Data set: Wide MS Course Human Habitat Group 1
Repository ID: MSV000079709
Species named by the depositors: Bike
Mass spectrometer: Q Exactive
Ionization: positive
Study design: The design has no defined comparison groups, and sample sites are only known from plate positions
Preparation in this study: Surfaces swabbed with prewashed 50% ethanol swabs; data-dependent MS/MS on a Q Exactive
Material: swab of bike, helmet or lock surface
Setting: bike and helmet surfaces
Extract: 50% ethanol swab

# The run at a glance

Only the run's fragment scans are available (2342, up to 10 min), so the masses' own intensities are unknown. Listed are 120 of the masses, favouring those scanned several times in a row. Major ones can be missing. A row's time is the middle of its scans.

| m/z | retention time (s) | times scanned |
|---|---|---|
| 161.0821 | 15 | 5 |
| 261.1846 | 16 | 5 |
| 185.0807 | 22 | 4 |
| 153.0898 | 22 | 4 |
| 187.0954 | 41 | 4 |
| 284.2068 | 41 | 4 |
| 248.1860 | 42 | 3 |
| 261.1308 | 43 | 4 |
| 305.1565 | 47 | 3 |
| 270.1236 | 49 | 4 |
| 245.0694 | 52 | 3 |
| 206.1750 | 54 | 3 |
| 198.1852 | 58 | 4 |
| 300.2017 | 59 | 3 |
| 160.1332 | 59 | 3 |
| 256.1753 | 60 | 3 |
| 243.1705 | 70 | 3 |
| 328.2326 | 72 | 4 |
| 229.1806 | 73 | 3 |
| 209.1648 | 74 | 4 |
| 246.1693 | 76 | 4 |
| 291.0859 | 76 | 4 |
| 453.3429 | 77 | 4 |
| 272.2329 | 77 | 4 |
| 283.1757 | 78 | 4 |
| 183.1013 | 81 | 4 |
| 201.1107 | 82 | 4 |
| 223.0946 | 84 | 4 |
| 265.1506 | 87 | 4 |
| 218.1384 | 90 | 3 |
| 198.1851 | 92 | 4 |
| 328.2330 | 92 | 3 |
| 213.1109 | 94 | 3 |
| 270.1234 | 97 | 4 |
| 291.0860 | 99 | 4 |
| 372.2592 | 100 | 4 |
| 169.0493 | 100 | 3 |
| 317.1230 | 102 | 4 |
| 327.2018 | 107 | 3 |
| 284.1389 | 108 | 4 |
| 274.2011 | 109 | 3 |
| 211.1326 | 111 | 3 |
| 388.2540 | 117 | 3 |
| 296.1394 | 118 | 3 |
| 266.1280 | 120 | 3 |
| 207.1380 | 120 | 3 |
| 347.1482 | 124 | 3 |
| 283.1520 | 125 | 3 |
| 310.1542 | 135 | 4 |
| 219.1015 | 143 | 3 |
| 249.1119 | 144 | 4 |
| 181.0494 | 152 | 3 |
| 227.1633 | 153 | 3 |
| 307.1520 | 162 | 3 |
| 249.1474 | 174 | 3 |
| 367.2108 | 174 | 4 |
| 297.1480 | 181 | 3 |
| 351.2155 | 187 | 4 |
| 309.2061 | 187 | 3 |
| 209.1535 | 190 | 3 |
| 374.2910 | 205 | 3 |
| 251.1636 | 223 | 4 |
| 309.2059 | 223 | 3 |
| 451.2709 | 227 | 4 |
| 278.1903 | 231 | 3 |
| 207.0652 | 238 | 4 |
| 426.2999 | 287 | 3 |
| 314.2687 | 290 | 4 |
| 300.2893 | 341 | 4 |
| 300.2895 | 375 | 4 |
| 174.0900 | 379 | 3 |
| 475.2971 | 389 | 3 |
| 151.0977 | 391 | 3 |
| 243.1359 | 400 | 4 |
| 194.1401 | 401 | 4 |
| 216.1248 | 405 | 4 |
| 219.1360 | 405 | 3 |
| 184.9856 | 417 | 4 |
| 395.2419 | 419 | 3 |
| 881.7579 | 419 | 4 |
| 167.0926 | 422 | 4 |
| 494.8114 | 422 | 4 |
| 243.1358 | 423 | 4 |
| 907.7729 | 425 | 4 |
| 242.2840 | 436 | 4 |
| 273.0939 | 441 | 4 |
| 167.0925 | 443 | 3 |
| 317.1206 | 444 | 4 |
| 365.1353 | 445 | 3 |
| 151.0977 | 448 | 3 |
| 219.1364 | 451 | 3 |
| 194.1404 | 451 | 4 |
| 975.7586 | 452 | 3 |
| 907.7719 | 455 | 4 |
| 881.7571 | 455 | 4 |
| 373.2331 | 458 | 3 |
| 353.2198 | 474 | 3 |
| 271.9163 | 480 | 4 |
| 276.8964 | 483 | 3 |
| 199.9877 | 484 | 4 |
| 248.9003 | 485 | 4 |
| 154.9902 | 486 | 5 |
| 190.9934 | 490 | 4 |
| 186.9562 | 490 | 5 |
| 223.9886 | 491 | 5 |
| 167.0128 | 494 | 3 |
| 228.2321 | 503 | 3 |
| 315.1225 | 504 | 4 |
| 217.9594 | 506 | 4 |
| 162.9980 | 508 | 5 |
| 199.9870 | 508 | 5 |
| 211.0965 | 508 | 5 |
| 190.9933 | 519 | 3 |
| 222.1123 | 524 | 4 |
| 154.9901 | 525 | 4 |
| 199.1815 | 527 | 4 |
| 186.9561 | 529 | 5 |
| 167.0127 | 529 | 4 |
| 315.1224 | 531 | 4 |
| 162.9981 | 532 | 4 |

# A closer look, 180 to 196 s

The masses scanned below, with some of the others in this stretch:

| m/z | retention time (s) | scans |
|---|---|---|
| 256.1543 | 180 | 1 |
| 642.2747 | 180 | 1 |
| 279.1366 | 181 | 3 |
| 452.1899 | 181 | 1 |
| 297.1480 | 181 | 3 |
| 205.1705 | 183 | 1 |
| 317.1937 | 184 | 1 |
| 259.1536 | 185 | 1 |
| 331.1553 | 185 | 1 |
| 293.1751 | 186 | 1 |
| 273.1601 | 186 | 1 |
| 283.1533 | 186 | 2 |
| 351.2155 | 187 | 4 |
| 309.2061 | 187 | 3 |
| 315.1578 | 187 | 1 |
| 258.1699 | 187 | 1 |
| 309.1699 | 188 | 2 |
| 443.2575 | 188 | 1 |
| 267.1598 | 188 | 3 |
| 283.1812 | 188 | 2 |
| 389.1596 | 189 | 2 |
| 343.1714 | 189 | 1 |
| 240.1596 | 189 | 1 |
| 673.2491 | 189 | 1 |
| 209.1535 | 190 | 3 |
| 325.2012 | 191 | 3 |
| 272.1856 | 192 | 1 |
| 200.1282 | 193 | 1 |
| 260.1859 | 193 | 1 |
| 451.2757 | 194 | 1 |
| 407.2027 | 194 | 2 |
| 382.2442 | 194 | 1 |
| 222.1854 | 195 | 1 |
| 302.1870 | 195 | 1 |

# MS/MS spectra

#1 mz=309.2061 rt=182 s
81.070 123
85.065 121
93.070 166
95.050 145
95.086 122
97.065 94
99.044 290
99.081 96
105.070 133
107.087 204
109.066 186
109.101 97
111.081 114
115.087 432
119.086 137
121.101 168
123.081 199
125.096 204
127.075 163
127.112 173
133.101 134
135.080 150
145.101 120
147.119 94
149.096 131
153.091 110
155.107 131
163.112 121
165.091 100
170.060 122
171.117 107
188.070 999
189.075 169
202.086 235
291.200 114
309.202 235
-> Tentative composition C18H29O4+. Confidence 0.81.
Peaks:
81.070 C6H9+
85.065 C5H9O+
93.070 C7H9+
95.050 C6H7O+
95.086 C7H11+
97.065 C6H9O+
99.044 C5H7O2+
99.081 C6H11O+
105.070 C8H9+
109.101 C8H13+
111.081 C7H11O+
119.086 C9H11+
123.081 C8H11O+
125.096 C8H13O+
127.075 C7H11O2+
127.112 C8H15O+
133.101 C10H13+
135.080 C9H11O+
145.101 C11H13+
149.096 C10H13O+
153.091 C9H13O2+
155.107 C9H15O2+
163.112 C11H15O+
165.091 C10H13O2+

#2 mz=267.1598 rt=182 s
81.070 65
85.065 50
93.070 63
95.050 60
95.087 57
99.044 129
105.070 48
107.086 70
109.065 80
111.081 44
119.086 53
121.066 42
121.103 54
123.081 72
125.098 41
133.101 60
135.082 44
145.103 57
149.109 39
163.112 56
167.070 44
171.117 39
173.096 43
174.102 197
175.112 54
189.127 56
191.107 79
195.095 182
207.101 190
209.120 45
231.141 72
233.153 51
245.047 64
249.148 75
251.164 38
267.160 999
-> Ion formula C15H23O4+; adduct and structure open. Confidence 0.99.
Peaks:
81.070 C6H9+
85.065 C5H9O+
93.070 C7H9+
95.050 C6H7O+
99.044 C5H7O2+
105.070 C8H9+
107.086 C8H11+
109.065 C7H9O+
111.081 C7H11O+
119.086 C9H11+
123.081 C8H11O+
133.101 C10H13+
163.112 C11H15O+
167.070 C9H11O3+
171.117 C13H15+
173.096 C12H13O+
175.112 C12H15O+ (C3H8O3 lost)
189.127 C13H17O+ (C2H6O3 lost)
191.107 C12H15O2+ (C3H8O2 lost)
207.101 C12H15O3+ (C3H8O lost)
249.148 C15H21O3+ (H2O lost)
267.160 C15H23O4+ precursor

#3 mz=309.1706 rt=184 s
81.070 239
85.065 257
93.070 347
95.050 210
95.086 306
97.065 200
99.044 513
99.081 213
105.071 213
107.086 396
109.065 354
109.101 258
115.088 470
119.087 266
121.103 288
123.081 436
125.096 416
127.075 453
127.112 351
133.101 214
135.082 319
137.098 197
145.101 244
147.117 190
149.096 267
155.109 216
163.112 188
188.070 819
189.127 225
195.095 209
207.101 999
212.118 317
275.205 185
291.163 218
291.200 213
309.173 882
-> Losses from the precursor: C6H10O5 to 147.117. Fragments with one fitting formula: 163.112 C11H15O+, 149.096 C10H13O+, 147.117 C11H15+, 145.101 C11H13+, 133.101 C10H13+, 127.112 C8H15O+, 127.075 C7H11O2+, 125.096 C8H13O+, 123.081 C8H11O+, 109.101 C8H13+, 109.065 C7H9O+, 107.086 C8H11+, 99.081 C6H11O+, 99.044 C5H7O2+, 97.065 C6H9O+, 95.086 C7H11+, 95.050 C6H7O+, 93.070 C7H9+, 85.065 C5H9O+, 81.070 C6H9+.

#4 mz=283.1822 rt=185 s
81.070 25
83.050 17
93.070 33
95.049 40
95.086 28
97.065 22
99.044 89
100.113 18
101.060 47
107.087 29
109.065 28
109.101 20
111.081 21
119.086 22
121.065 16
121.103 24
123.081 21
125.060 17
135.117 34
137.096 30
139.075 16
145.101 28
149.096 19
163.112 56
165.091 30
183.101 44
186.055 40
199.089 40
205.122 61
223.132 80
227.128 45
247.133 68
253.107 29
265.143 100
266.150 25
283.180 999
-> Fragments with one fitting formula: 145.101 C11H13+, 137.096 C9H13O+, 135.117 C10H15+, 123.081 C8H11O+, 121.065 C8H9O+, 119.086 C9H11+, 111.081 C7H11O+, 109.101 C8H13+, 109.065 C7H9O+, 97.065 C6H9O+, 95.086 C7H11+, 95.049 C6H7O+, 93.070 C7H9+, 83.050 C5H7O+, 81.070 C6H9+.

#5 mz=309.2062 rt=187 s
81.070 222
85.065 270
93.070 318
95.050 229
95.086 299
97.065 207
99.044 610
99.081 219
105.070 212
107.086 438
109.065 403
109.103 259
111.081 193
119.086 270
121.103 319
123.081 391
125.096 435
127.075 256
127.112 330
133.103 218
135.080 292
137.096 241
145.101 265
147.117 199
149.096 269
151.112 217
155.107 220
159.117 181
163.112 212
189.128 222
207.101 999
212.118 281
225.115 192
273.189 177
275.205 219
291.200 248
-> Likely formula C18H28O4 ([M+H]+, ion C18H29O4+). Confidence 0.72.
Peaks:
81.070 C6H9+
85.065 C5H9O+
93.070 C7H9+
95.050 C6H7O+
95.086 C7H11+
97.065 C6H9O+
99.044 C5H7O2+
99.081 C6H11O+
105.070 C8H9+
107.086 C8H11+
109.065 C7H9O+
111.081 C7H11O+
119.086 C9H11+
123.081 C8H11O+
125.096 C8H13O+
127.075 C7H11O2+
127.112 C8H15O+
135.080 C9H11O+
137.096 C9H13O+
145.101 C11H13+
147.117 C11H15+
149.096 C10H13O+
151.112 C10H15O+
155.107 C9H15O2+
159.117 C12H15+
163.112 C11H15O+
189.128 C13H17O+
207.101 C12H15O3+

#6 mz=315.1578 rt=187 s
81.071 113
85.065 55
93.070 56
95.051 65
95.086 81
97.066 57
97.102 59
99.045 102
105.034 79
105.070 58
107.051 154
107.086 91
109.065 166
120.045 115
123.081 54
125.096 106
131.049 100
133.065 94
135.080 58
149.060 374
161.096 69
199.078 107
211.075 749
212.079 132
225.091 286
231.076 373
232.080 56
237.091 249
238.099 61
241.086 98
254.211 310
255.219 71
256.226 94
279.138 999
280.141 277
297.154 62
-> Likely formula C19H22O4 ([M+H]+, ion C19H23O4+). Confidence 0.91.
Peaks:
85.065 C5H9O+
93.070 C7H9+
95.086 C7H11+
97.102 C7H13+
99.045 C5H7O2+
105.034 C7H5O+
105.070 C8H9+
107.086 C8H11+
109.065 C7H9O+
123.081 C8H11O+
125.096 C8H13O+
131.049 C9H7O+
133.065 C9H9O+
135.080 C9H11O+
149.060 C9H9O2+
161.096 C11H13O+
211.075 C14H11O2+
225.091 C15H13O2+ (C4H10O2 lost)
237.091 C16H13O2+
241.086 C15H13O3+ (C4H10O lost)
279.138 C19H19O2+ (2 H2O lost)
Candidates for C19H22O4 [M+H]+, with the chance of each:
Oc1ccc2cc1Oc1ccc(cc1)CCC(O)CC(O)CC2, p=15%
Oc1ccc2cc1Oc1ccc(cc1)CCCCC(O)C(O)C2 (in silico), p=4%
Oc1ccc2cc1Oc1ccc(cc1)C(O)CCCC(O)CC2, p=4%
Oc1ccc2cc1Oc1ccc(cc1)C(O)CC(O)CCCC2, p=3%
something else, p=74%

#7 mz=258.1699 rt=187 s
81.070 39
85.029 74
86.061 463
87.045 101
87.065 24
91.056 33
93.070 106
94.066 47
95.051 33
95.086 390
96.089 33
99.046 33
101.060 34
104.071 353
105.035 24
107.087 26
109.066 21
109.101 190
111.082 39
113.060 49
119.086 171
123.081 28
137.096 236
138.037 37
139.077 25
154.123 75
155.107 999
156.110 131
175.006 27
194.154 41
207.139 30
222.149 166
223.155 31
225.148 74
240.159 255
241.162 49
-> Likely formula C13H23NO4 ([M+H]+, ion C13H24NO4+). Confidence 0.89.
Peaks:
85.029 C4H5O2+
86.061 C4H8NO+
87.045 C4H7O2+
93.070 C7H9+
94.066 C6H8N+
95.086 C7H11+
104.071 C4H10NO2+
109.101 C8H13+
113.060 C6H9O2+
119.086 C9H11+
137.096 C9H13O+
154.123 C9H16NO+
155.107 C9H15O2+
194.154 C12H20NO+ (CH2O2 + H2O lost)
222.149 C13H20NO2+ (2 H2O lost)
240.159 C13H22NO3+ (H2O lost)

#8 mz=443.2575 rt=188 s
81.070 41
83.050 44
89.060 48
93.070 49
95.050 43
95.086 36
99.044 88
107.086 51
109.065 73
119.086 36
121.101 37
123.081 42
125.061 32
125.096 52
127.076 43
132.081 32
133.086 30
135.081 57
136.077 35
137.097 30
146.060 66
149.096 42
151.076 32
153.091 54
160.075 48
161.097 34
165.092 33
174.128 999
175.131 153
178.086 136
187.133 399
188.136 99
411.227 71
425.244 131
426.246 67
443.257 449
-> Fragments with one fitting formula: 174.128 C12H16N+, 135.081 C9H11O+, 125.096 C8H13O+, 109.065 C7H9O+, 107.086 C8H11+, 99.044 C5H7O2+. Candidate ion formulas, none certain: C22H39N2O5S+, score 0.33.

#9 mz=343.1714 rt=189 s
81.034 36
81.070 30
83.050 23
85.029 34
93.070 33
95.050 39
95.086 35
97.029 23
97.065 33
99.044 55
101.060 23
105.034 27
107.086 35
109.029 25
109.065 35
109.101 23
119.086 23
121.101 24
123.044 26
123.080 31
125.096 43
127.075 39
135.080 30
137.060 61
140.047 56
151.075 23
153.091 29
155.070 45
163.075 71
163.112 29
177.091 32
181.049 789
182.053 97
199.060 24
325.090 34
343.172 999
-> Fragments with one fitting formula: 125.096 C8H13O+, 99.044 C5H7O2+.

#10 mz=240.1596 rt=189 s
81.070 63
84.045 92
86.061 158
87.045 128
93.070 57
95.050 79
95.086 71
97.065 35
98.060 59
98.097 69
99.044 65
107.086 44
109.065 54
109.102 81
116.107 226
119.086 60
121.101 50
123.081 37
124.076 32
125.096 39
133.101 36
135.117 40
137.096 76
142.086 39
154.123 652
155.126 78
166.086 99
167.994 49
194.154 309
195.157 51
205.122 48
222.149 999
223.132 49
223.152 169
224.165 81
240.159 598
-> Appears at about the same time as scan 7, and together they fit one molecule, C13H23NO4, as [M+H]+ there and [M+H-H2O]+ here. The ion is then C13H22NO3+.
Peaks:
81.070 C6H9+
84.045 C4H6NO+
86.061 C4H8NO+
87.045 C4H7O2+
93.070 C7H9+
95.050 C6H7O+
95.086 C7H11+
98.060 C5H8NO+
98.097 C6H12N+
99.044 C5H7O2+
107.086 C8H11+
109.065 C7H9O+
109.102 C8H13+
116.107 C6H14NO+
119.086 C9H11+
137.096 C9H13O+
154.123 C9H16NO+ (C4H6O2 lost)
166.086 C9H12NO2+ (C4H10O lost)
194.154 C12H20NO+ (CH2O2 lost)
205.122 C13H17O2+ (H2O + NH3 lost)
222.149 C13H20NO2+ (H2O lost)
223.132 C13H19O3+ (NH3 lost)
240.159 C13H22NO3+ precursor

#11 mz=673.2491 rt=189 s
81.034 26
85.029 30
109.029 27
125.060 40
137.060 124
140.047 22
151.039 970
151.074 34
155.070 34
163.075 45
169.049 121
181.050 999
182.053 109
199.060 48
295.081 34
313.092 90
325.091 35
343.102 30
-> Ion formula C34H41O14+; adduct and structure open. Confidence 0.97.
Peaks:
125.060 C7H9O2+
137.060 C8H9O2+
151.039 C8H7O3+
163.075 C10H11O2+
169.049 C8H9O4+
181.050 C9H9O4+
199.060 C9H11O5+
313.092 C14H17O8+

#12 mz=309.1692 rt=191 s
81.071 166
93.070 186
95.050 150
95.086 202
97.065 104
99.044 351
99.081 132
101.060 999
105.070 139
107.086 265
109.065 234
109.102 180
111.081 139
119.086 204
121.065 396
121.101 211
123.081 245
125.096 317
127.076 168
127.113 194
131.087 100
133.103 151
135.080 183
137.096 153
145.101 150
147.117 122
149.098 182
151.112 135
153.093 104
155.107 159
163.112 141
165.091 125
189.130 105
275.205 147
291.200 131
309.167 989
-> Losses from the precursor: C6H10O4 to 163.112, C6H10O5 to 147.117. Candidate ion formulas, none certain: C17H25O5+, score 0.71. If C17H25O5+: fragment formulas: 165.091 C10H13O2+, 163.112 C11H15O+, 155.107 C9H15O2+, 151.112 C10H15O+, 147.117 C11H15+, 145.101 C11H13+, 137.096 C9H13O+, 135.080 C9H11O+, 127.076 C7H11O2+, 125.096 C8H13O+, 123.081 C8H11O+, 121.065 C8H9O+, 119.086 C9H11+, 111.081 C7H11O+, 109.102 C8H13+, 109.065 C7H9O+, 107.086 C8H11+, 105.070 C8H9+, 101.060 C5H9O2+, 99.081 C6H11O+, 99.044 C5H7O2+, 97.065 C6H9O+, 95.086 C7H11+, 95.050 C6H7O+, 93.070 C7H9+.

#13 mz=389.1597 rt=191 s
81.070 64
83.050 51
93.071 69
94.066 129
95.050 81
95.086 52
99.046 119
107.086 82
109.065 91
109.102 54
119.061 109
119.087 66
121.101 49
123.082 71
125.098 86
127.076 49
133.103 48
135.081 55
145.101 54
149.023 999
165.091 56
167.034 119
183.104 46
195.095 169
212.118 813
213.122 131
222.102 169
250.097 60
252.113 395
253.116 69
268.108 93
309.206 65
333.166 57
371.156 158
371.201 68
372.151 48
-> Fragments with one fitting formula: 145.101 C11H13+, 135.081 C9H11O+, 119.061 C7H7N2+, 109.102 C8H13+, 109.065 C7H9O+, 107.086 C8H11+, 95.086 C7H11+, 95.050 C6H7O+, 94.066 C6H8N+, 81.070 C6H9+.

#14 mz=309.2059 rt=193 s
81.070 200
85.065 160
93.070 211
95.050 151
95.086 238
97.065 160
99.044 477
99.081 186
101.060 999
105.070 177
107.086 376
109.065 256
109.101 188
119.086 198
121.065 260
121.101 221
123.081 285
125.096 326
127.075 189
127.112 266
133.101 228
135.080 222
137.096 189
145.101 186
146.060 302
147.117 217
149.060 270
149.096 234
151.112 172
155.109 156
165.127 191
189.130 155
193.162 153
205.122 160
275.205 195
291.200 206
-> Ion formula C18H29O4+; adduct and structure open. Confidence 1.00.
Peaks:
81.070 C6H9+
85.065 C5H9O+
93.070 C7H9+
95.050 C6H7O+
95.086 C7H11+
97.065 C6H9O+
99.044 C5H7O2+
99.081 C6H11O+
101.060 C5H9O2+
105.070 C8H9+
107.086 C8H11+
109.065 C7H9O+
109.101 C8H13+
119.086 C9H11+
121.065 C8H9O+
123.081 C8H11O+
125.096 C8H13O+
127.075 C7H11O2+
127.112 C8H15O+
133.101 C10H13+
135.080 C9H11O+
137.096 C9H13O+
145.101 C11H13+
147.117 C11H15+
149.060 C9H9O2+
149.096 C10H13O+
151.112 C10H15O+
165.127 C11H17O+
205.122 C13H17O2+

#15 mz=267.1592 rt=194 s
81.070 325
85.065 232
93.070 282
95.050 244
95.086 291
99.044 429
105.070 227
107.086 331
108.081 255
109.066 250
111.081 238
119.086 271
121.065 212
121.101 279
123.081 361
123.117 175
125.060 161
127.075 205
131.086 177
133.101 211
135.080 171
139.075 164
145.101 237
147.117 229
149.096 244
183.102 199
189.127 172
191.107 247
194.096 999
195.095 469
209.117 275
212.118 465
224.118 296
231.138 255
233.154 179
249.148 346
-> Losses from the precursor: H2O to 249.148, 2 H2O to 231.138. Fragments with one fitting formula: 149.096 C10H13O+, 147.117 C11H15+, 145.101 C11H13+, 135.080 C9H11O+, 133.101 C10H13+, 131.086 C10H11+, 127.075 C7H11O2+, 125.060 C7H9O2+, 123.117 C9H15+, 123.081 C8H11O+, 121.065 C8H9O+, 119.086 C9H11+, 111.081 C7H11O+, 108.081 C7H10N+, 107.086 C8H11+, 105.070 C8H9+, 99.044 C5H7O2+, 95.086 C7H11+, 95.050 C6H7O+, 93.070 C7H9+, 85.065 C5H9O+, 81.070 C6H9+.

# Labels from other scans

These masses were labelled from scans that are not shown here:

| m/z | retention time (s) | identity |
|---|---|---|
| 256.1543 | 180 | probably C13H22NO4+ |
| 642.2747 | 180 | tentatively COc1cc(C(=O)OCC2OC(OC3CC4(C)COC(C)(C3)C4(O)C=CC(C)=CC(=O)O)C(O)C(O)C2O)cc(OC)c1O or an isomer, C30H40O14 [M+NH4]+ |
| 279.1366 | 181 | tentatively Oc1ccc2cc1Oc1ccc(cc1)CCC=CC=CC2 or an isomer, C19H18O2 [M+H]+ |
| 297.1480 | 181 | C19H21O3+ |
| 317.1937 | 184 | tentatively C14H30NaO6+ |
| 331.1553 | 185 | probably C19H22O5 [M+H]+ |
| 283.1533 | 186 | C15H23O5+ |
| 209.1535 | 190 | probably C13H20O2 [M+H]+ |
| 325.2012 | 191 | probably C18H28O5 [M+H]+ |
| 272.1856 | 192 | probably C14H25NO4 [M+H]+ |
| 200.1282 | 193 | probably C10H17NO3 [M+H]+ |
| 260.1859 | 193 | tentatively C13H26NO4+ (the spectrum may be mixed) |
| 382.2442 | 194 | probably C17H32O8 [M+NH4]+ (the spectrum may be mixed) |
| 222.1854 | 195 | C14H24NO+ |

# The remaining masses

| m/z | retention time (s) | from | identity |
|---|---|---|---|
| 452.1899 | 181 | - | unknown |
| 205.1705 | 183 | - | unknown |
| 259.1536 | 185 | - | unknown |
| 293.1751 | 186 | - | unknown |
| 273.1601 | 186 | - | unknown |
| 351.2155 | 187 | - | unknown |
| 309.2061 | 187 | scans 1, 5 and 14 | probably C18H28O4 [M+H]+ |
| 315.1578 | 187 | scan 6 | probably C19H22O4 [M+H]+ |
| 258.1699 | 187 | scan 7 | probably C13H23NO4 [M+H]+ |
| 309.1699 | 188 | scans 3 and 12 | unknown |
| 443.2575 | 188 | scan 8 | unknown |
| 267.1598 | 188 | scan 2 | C15H23O4+ |
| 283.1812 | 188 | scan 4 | unknown |
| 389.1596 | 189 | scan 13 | unknown |
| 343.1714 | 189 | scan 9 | unknown |
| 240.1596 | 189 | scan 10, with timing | probably [M+H-H2O]+ of the molecule that gives 258.1699 (C13H23NO4) |
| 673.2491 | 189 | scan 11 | C34H41O14+ |
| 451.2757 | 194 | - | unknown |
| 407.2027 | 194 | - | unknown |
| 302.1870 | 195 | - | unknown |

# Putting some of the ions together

- At 187 s, 2 masses probably come from one molecule, C13H23NO4: 258.1699 [M+H]+ and 240.1596 [M+H-H2O]+.